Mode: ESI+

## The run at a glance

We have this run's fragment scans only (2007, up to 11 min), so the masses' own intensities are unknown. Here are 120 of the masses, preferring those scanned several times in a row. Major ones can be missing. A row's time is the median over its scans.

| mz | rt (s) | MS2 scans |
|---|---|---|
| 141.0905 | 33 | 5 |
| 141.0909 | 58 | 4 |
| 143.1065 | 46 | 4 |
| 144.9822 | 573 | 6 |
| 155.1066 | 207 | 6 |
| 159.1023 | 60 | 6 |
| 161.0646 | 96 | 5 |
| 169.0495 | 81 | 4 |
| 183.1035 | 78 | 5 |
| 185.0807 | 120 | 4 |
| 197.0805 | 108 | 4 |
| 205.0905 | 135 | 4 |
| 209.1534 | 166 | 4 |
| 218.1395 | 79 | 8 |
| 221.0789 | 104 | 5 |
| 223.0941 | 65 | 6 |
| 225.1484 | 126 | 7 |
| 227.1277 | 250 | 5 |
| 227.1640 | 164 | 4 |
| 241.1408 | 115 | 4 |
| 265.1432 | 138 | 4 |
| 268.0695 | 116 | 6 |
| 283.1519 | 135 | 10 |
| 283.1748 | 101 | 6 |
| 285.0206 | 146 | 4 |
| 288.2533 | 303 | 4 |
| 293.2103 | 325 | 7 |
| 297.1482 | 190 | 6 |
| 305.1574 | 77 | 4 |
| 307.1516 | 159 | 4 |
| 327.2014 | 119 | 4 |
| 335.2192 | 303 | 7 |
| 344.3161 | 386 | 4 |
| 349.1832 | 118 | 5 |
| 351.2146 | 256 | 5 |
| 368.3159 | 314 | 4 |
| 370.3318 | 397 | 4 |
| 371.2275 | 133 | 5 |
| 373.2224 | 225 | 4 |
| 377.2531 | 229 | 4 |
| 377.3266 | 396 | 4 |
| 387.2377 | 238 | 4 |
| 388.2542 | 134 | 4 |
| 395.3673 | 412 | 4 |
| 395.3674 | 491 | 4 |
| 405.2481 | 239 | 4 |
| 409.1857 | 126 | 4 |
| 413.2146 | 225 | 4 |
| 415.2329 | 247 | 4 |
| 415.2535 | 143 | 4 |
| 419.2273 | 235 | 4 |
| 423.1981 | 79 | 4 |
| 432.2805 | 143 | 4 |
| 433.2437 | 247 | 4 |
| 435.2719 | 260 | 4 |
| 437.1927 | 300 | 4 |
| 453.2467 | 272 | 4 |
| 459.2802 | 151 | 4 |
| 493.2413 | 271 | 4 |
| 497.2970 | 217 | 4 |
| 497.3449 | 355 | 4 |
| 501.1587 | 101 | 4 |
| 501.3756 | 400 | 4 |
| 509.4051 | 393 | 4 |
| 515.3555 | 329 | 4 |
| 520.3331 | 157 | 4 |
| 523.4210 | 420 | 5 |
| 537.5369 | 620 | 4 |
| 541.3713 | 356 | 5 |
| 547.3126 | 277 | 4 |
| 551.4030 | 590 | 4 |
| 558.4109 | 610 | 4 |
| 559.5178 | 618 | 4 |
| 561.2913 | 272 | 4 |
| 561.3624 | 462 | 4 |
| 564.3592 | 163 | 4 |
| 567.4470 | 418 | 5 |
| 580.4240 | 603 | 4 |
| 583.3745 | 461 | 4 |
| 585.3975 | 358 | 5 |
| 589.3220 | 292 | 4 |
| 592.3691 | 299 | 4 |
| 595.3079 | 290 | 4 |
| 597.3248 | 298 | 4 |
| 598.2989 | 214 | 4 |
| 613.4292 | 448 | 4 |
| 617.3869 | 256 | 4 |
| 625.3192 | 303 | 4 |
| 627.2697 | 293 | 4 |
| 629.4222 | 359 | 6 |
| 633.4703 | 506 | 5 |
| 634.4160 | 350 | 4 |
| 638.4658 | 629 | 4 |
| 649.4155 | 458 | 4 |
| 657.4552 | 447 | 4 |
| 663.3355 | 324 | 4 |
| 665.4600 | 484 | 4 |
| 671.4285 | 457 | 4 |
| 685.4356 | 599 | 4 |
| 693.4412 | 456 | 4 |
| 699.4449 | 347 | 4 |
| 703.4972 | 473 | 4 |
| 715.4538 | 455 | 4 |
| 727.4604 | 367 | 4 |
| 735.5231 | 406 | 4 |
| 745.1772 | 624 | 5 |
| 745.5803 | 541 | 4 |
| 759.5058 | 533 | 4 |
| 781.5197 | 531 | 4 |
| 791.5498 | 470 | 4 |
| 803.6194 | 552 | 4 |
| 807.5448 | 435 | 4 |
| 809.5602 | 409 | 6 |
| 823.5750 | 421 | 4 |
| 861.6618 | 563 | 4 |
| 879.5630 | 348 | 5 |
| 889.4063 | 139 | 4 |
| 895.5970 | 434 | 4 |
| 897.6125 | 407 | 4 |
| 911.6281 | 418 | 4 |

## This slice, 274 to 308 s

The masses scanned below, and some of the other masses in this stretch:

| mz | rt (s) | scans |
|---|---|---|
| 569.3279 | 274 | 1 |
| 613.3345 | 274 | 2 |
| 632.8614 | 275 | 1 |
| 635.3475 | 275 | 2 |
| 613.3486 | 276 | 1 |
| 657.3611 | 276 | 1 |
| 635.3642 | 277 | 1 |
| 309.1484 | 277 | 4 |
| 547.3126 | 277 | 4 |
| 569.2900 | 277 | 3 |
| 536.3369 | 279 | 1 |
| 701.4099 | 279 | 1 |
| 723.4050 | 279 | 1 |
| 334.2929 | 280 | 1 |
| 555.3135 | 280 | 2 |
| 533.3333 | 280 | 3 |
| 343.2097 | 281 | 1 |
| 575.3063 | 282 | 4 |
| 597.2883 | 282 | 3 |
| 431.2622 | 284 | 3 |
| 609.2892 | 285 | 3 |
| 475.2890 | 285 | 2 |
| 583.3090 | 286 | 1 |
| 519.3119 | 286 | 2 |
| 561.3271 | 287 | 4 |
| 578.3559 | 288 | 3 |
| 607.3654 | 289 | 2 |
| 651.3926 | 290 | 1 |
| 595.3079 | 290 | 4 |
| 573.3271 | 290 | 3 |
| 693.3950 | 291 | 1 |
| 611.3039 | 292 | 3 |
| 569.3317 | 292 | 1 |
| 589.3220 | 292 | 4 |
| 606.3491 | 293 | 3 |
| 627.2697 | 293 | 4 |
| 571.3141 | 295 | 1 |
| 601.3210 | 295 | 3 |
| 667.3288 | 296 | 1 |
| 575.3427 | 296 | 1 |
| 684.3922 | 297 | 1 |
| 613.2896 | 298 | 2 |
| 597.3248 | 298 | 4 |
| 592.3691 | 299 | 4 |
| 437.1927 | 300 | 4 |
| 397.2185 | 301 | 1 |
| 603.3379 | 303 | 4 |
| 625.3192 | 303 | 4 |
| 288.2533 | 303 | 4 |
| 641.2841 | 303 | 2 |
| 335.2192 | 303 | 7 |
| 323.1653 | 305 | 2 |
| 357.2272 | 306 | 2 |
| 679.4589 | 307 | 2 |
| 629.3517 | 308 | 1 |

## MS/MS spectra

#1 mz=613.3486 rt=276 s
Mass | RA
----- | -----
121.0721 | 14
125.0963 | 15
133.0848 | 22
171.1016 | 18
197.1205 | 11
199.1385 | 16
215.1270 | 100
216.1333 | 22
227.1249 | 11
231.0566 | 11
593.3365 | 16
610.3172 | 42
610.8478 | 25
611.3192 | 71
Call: Fragments with one fitting formula: 171.1016 C9H15O3+, 125.0963 C8H13O+. No confident formula. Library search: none.

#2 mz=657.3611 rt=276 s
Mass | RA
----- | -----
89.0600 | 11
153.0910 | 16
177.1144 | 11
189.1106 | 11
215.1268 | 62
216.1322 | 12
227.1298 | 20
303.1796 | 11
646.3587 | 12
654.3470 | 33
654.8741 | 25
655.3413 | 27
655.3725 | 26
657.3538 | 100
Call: Fragments with one fitting formula: 89.0600 C4H9O2+. Commonly read as 89.0600 (polyethylene glycol unit), though other structures fit. No confident formula. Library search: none.

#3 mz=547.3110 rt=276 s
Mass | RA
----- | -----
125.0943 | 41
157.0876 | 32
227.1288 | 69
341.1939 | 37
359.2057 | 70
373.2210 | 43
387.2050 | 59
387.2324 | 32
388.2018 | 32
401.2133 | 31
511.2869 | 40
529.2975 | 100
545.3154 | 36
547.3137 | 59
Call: No confident formula. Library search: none.

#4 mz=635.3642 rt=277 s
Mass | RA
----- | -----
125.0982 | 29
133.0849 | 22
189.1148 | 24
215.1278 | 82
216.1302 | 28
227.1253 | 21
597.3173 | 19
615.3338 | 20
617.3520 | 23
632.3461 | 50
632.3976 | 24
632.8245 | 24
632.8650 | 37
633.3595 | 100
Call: Losses from the precursor: H2O to 617.3520. No confident formula. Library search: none.

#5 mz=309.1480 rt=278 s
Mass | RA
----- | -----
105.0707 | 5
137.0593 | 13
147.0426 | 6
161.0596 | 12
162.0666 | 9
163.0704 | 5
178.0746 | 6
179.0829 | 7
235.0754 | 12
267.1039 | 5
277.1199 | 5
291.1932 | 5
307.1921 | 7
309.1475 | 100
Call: The ion is C20H21O3+. This scan alone may not settle the call.

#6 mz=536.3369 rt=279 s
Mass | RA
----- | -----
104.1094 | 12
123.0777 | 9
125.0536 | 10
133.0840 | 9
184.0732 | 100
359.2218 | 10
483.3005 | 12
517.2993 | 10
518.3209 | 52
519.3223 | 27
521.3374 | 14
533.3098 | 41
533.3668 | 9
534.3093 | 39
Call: Best ion formula, uncertain: C26H51NO8P+. This scan alone may not settle the call.

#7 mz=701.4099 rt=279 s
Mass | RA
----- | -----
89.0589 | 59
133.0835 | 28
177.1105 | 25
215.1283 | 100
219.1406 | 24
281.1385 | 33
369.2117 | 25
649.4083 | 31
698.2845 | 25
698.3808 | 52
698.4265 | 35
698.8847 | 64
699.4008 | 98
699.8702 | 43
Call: Best ion formula, uncertain: C36H61O13+.

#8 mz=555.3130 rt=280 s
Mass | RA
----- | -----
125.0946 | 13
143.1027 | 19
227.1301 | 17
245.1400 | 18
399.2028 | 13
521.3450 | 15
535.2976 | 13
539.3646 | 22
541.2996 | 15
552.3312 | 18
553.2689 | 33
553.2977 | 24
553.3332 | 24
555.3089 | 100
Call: No confident formula. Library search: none.

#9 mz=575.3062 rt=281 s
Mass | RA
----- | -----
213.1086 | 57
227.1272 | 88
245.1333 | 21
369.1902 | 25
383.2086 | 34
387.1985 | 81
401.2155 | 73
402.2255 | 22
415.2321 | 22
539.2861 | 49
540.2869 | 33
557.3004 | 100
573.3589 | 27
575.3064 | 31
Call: Best ion formula, uncertain: C28H47O12+. This scan alone may not settle the call.

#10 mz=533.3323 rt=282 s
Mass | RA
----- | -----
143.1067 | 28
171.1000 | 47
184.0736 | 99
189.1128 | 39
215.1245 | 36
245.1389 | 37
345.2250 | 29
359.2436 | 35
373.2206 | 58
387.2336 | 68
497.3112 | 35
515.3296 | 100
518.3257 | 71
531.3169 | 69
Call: Losses from the precursor: 2 H2O to 497.3112. Fragments with one fitting formula: 143.1067 C8H15O2+. No confident formula. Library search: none.

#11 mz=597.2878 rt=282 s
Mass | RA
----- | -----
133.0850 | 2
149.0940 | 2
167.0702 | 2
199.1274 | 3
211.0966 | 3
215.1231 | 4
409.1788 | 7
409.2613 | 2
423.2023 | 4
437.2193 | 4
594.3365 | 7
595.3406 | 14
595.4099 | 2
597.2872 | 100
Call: Best ion formula, uncertain: C28H46NaO12+. This scan alone may not settle the call.

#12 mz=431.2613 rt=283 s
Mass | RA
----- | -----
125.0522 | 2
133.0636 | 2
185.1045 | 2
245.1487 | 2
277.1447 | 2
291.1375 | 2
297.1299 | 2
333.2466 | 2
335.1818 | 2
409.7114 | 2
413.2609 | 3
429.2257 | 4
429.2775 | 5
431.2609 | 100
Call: Best ion formula, uncertain: C20H40NaO8+. This ion alone may not settle the call.

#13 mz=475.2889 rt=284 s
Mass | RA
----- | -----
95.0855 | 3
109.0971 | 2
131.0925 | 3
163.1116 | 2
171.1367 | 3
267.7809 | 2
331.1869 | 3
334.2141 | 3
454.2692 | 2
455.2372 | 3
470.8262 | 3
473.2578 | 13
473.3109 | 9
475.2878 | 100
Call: Best ion formula, uncertain: C22H44NaO9+. This ion alone may not settle the call.

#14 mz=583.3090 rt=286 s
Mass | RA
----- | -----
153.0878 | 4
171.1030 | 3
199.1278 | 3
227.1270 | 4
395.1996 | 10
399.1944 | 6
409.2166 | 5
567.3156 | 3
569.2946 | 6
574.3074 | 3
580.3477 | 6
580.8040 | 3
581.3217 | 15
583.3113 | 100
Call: The ion is C28H48NaO11+. This ion alone may not settle the call.

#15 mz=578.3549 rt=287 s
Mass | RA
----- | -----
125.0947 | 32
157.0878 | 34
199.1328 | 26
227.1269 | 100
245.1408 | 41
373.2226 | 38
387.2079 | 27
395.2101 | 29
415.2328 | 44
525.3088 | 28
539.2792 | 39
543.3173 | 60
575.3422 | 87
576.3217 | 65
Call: Best ion formula, uncertain: C28H52NO11+. This scan alone may not settle the call.

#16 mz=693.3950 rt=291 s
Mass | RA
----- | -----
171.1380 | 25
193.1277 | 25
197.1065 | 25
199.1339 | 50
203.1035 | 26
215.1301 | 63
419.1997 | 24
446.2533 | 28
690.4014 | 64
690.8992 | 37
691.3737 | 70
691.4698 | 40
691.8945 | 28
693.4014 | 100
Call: Fragments with one fitting formula: 171.1380 C10H19O2+. No confident formula. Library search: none.

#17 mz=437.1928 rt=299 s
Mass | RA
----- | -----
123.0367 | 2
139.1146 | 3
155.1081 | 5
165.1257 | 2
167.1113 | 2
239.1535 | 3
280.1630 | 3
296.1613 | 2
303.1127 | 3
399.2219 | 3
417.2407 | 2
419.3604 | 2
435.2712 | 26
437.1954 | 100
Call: Best ion formula, uncertain: C24H30NaO6+. This scan alone may not settle the call.

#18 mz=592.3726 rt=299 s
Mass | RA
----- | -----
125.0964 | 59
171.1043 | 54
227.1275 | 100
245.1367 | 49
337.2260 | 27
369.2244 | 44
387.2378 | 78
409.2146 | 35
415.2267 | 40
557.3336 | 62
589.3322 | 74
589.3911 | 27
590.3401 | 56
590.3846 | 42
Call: Losses from the precursor: H2O + NH3 to 557.3336. Fragments with one fitting formula: 125.0964 C8H13O+. No confident formula. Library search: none.

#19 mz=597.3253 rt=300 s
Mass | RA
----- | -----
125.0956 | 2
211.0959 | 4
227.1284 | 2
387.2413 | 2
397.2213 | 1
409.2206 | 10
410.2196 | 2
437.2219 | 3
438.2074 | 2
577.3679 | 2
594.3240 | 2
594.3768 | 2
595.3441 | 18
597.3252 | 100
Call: The ion is C29H50NaO11+. This scan alone may not settle the call.

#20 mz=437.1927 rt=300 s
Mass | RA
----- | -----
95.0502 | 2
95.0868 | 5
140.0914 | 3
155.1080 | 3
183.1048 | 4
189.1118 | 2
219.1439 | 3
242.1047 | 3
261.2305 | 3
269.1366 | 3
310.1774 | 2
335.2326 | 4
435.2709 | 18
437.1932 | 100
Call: Best ion formula, uncertain: C24H30NaO6+. This scan alone may not settle the call.

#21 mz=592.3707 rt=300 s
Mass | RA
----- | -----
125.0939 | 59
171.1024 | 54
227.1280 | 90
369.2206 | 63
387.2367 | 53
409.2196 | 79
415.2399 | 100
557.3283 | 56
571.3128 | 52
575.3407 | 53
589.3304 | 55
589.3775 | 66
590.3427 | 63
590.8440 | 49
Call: The ion is C29H54NO11+. This scan alone may not settle the call.

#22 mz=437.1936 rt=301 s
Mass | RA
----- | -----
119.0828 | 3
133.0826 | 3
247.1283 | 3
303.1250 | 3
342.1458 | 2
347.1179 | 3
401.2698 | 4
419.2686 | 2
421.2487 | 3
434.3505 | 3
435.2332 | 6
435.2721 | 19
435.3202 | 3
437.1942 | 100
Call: Best ion formula, uncertain: C24H30NaO6+. This scan alone may not settle the call.

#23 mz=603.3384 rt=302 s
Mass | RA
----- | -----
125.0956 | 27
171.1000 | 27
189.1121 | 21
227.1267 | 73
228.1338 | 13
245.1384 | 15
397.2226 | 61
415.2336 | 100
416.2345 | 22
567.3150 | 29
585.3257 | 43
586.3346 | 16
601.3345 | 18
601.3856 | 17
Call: Best ion formula, uncertain: C30H51O12+.
Peak formulas, by exact mass: 125.0956 C8H13O+ | 189.1121 C9H17O4+ | 227.1267 C12H19O4+ | 245.1384 C12H21O5+ | 397.2226 C21H33O7+ | 415.2336 C21H35O8+ (loss of C9H16O4) | 567.3150 C30H47O10+ (loss of 2 H2O) | 585.3257 C30H49O11+ (loss of H2O) | 586.3346 C30H50O11+•

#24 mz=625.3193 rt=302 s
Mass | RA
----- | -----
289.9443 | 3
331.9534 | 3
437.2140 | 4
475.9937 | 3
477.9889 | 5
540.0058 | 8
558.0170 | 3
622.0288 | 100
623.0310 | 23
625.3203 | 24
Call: Best ion formula, uncertain: C30H50NaO12+. This ion alone may not settle the call. Some main peaks are unassigned, so the spectrum may be mixed.

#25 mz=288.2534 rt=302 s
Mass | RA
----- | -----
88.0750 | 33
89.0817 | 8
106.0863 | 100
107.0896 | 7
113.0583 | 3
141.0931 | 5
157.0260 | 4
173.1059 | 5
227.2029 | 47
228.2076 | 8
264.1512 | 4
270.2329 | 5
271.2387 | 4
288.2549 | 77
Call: Fragments with one fitting formula: 106.0863 C4H12NO2+, 88.0750 C4H10NO+. No confident formula. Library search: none.

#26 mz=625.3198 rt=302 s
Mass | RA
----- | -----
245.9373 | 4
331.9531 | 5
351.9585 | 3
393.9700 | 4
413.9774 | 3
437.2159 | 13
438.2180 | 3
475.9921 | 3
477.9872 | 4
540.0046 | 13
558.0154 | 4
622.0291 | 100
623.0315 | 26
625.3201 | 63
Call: Best ion formula, uncertain: C30H50NaO12+. This ion alone may not settle the call. Some main peaks are unassigned, so the spectrum may be mixed.

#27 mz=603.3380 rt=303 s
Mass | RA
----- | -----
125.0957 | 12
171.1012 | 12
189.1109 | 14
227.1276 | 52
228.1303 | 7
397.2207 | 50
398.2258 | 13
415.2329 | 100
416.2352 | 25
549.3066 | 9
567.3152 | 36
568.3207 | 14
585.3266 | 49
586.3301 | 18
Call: Best ion formula, uncertain: C30H51O12+.
Peak formulas, by exact mass: 125.0957 C8H13O+ | 171.1012 C9H15O3+ | 227.1276 C12H19O4+ | 397.2207 C21H33O7+ | 415.2329 C21H35O8+ (loss of C9H16O4) | 549.3066 C30H45O9+ (loss of 3 H2O) | 567.3152 C30H47O10+ (loss of 2 H2O) | 585.3266 C30H49O11+ (loss of H2O)

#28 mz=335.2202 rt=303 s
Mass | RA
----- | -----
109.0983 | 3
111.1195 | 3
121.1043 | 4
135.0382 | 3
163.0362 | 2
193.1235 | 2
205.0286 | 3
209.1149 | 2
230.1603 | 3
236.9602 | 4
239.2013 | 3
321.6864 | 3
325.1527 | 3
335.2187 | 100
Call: Best ion formula, uncertain: C18H32NaO4+. This scan alone may not settle the call.

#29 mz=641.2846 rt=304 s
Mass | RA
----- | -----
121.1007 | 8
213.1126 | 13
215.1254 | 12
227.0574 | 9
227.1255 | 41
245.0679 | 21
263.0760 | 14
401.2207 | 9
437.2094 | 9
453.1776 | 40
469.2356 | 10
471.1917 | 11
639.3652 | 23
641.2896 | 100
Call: Fragments with one fitting formula: 121.1007 C9H13+. No confident formula. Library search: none.

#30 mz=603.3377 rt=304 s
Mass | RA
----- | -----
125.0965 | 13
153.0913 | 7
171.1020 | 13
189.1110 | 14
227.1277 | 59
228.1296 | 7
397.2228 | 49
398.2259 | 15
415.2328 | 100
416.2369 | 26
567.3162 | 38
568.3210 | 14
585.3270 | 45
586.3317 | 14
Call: Best ion formula, uncertain: C30H51O12+.
Peak formulas, by exact mass: 125.0965 C8H13O+ | 153.0913 C9H13O2+ | 171.1020 C9H15O3+ | 189.1110 C9H17O4+ | 227.1277 C12H19O4+ | 397.2228 C21H33O7+ | 415.2328 C21H35O8+ (loss of C9H16O4) | 567.3162 C30H47O10+ (loss of 2 H2O) | 585.3270 C30H49O11+ (loss of H2O)

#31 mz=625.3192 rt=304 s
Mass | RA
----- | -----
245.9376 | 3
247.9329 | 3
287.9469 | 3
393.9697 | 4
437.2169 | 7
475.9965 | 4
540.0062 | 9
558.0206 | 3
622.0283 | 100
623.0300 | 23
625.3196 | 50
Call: Best ion formula, uncertain: C30H50NaO12+. This ion alone may not settle the call. Some main peaks are unassigned, so the spectrum may be mixed.

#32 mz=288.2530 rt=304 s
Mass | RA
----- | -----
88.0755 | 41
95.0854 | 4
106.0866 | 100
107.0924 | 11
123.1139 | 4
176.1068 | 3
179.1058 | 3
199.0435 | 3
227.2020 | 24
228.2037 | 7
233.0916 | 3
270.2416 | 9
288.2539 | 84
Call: [M+H]+ of C16H33NO3; a weak lead is Lauryl diethanolamide, CCCCCCCCCCCC(=O)N(CCO)CCO or something close to it. This scan alone may not settle the call. Estimated probability 0.54.
Peak formulas, by exact mass: 88.0755 C4H10NO+ | 106.0866 C4H12NO2+ (loss of C12H22O) | 270.2416 C16H32NO2+ (loss of H2O) | 288.2539 C16H34NO3+ precursor

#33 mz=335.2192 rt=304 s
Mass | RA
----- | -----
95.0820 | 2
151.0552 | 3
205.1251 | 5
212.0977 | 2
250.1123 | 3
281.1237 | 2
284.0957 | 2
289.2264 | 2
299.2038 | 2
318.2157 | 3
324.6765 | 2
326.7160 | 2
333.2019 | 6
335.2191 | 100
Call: Best ion formula, uncertain: C18H32NaO4+.

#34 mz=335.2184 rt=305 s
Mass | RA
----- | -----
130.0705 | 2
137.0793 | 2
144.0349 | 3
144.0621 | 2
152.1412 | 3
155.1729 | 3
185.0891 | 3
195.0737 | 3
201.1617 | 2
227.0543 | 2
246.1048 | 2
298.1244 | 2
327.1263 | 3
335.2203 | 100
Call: Best ion formula, uncertain: C18H32NaO4+. This scan alone may not settle the call.

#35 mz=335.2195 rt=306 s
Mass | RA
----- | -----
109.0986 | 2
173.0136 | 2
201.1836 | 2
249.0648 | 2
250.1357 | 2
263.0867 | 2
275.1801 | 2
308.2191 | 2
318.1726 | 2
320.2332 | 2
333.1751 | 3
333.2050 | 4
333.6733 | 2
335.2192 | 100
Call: Best ion formula, uncertain: C18H32NaO4+.

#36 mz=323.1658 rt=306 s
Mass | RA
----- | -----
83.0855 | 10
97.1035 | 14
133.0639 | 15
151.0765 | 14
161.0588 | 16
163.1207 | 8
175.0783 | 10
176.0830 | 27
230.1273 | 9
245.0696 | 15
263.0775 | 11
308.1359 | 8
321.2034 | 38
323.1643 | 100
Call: Best ion formula, uncertain: C21H23O3+. This scan alone may not settle the call.

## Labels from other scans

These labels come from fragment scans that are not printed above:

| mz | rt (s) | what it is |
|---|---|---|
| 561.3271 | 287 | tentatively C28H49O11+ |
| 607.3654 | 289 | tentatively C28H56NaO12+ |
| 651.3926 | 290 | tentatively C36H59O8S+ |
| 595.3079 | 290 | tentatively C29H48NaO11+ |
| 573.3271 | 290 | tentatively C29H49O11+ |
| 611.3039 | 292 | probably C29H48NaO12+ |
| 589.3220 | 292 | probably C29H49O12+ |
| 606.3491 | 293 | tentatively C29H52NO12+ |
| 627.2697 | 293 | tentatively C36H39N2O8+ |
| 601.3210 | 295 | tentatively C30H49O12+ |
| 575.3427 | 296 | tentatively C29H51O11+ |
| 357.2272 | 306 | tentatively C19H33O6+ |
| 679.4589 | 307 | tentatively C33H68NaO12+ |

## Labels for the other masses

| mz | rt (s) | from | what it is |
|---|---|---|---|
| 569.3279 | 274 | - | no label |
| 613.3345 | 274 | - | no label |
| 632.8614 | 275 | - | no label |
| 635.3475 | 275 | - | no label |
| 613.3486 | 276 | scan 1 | no label |
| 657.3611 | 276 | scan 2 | no label |
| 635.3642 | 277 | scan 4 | no label |
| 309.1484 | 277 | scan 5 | probably C20H21O3+ |
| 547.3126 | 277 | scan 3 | no label |
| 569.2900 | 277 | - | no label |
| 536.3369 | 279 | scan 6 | tentatively C26H51NO8P+ |
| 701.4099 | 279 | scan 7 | tentatively C36H61O13+ |
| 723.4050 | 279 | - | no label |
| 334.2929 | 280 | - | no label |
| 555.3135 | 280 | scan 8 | no label |
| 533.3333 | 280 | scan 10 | no label |
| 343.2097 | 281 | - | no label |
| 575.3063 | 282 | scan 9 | tentatively C28H47O12+ |
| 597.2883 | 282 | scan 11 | tentatively C28H46NaO12+ |
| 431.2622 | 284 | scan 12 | tentatively C20H40NaO8+ |
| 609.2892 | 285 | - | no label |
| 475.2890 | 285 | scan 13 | tentatively C22H44NaO9+ |
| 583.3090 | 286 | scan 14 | probably C28H48NaO11+ |
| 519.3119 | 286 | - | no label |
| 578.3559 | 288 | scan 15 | tentatively C28H52NO11+ |
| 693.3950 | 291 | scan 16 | no label |
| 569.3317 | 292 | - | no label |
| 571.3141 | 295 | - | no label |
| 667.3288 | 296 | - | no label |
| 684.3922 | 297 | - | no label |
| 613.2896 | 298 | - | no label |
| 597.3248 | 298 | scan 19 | probably C29H50NaO11+ |
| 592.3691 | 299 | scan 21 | probably C29H54NO11+ |
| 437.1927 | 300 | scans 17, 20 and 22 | tentatively C24H30NaO6+ |
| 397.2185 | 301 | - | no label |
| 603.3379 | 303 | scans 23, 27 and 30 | tentatively C30H51O12+ |
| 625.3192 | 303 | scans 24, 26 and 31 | tentatively C30H50NaO12+ (the spectrum may be mixed) |
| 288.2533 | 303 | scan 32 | tentatively Lauryl diethanolamide or an isomer, C16H33NO3 [M+H]+, usually a lab contaminant |
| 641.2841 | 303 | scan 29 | no label |
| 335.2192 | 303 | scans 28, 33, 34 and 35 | tentatively C18H32NaO4+ |
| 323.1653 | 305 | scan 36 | tentatively C21H23O3+ |
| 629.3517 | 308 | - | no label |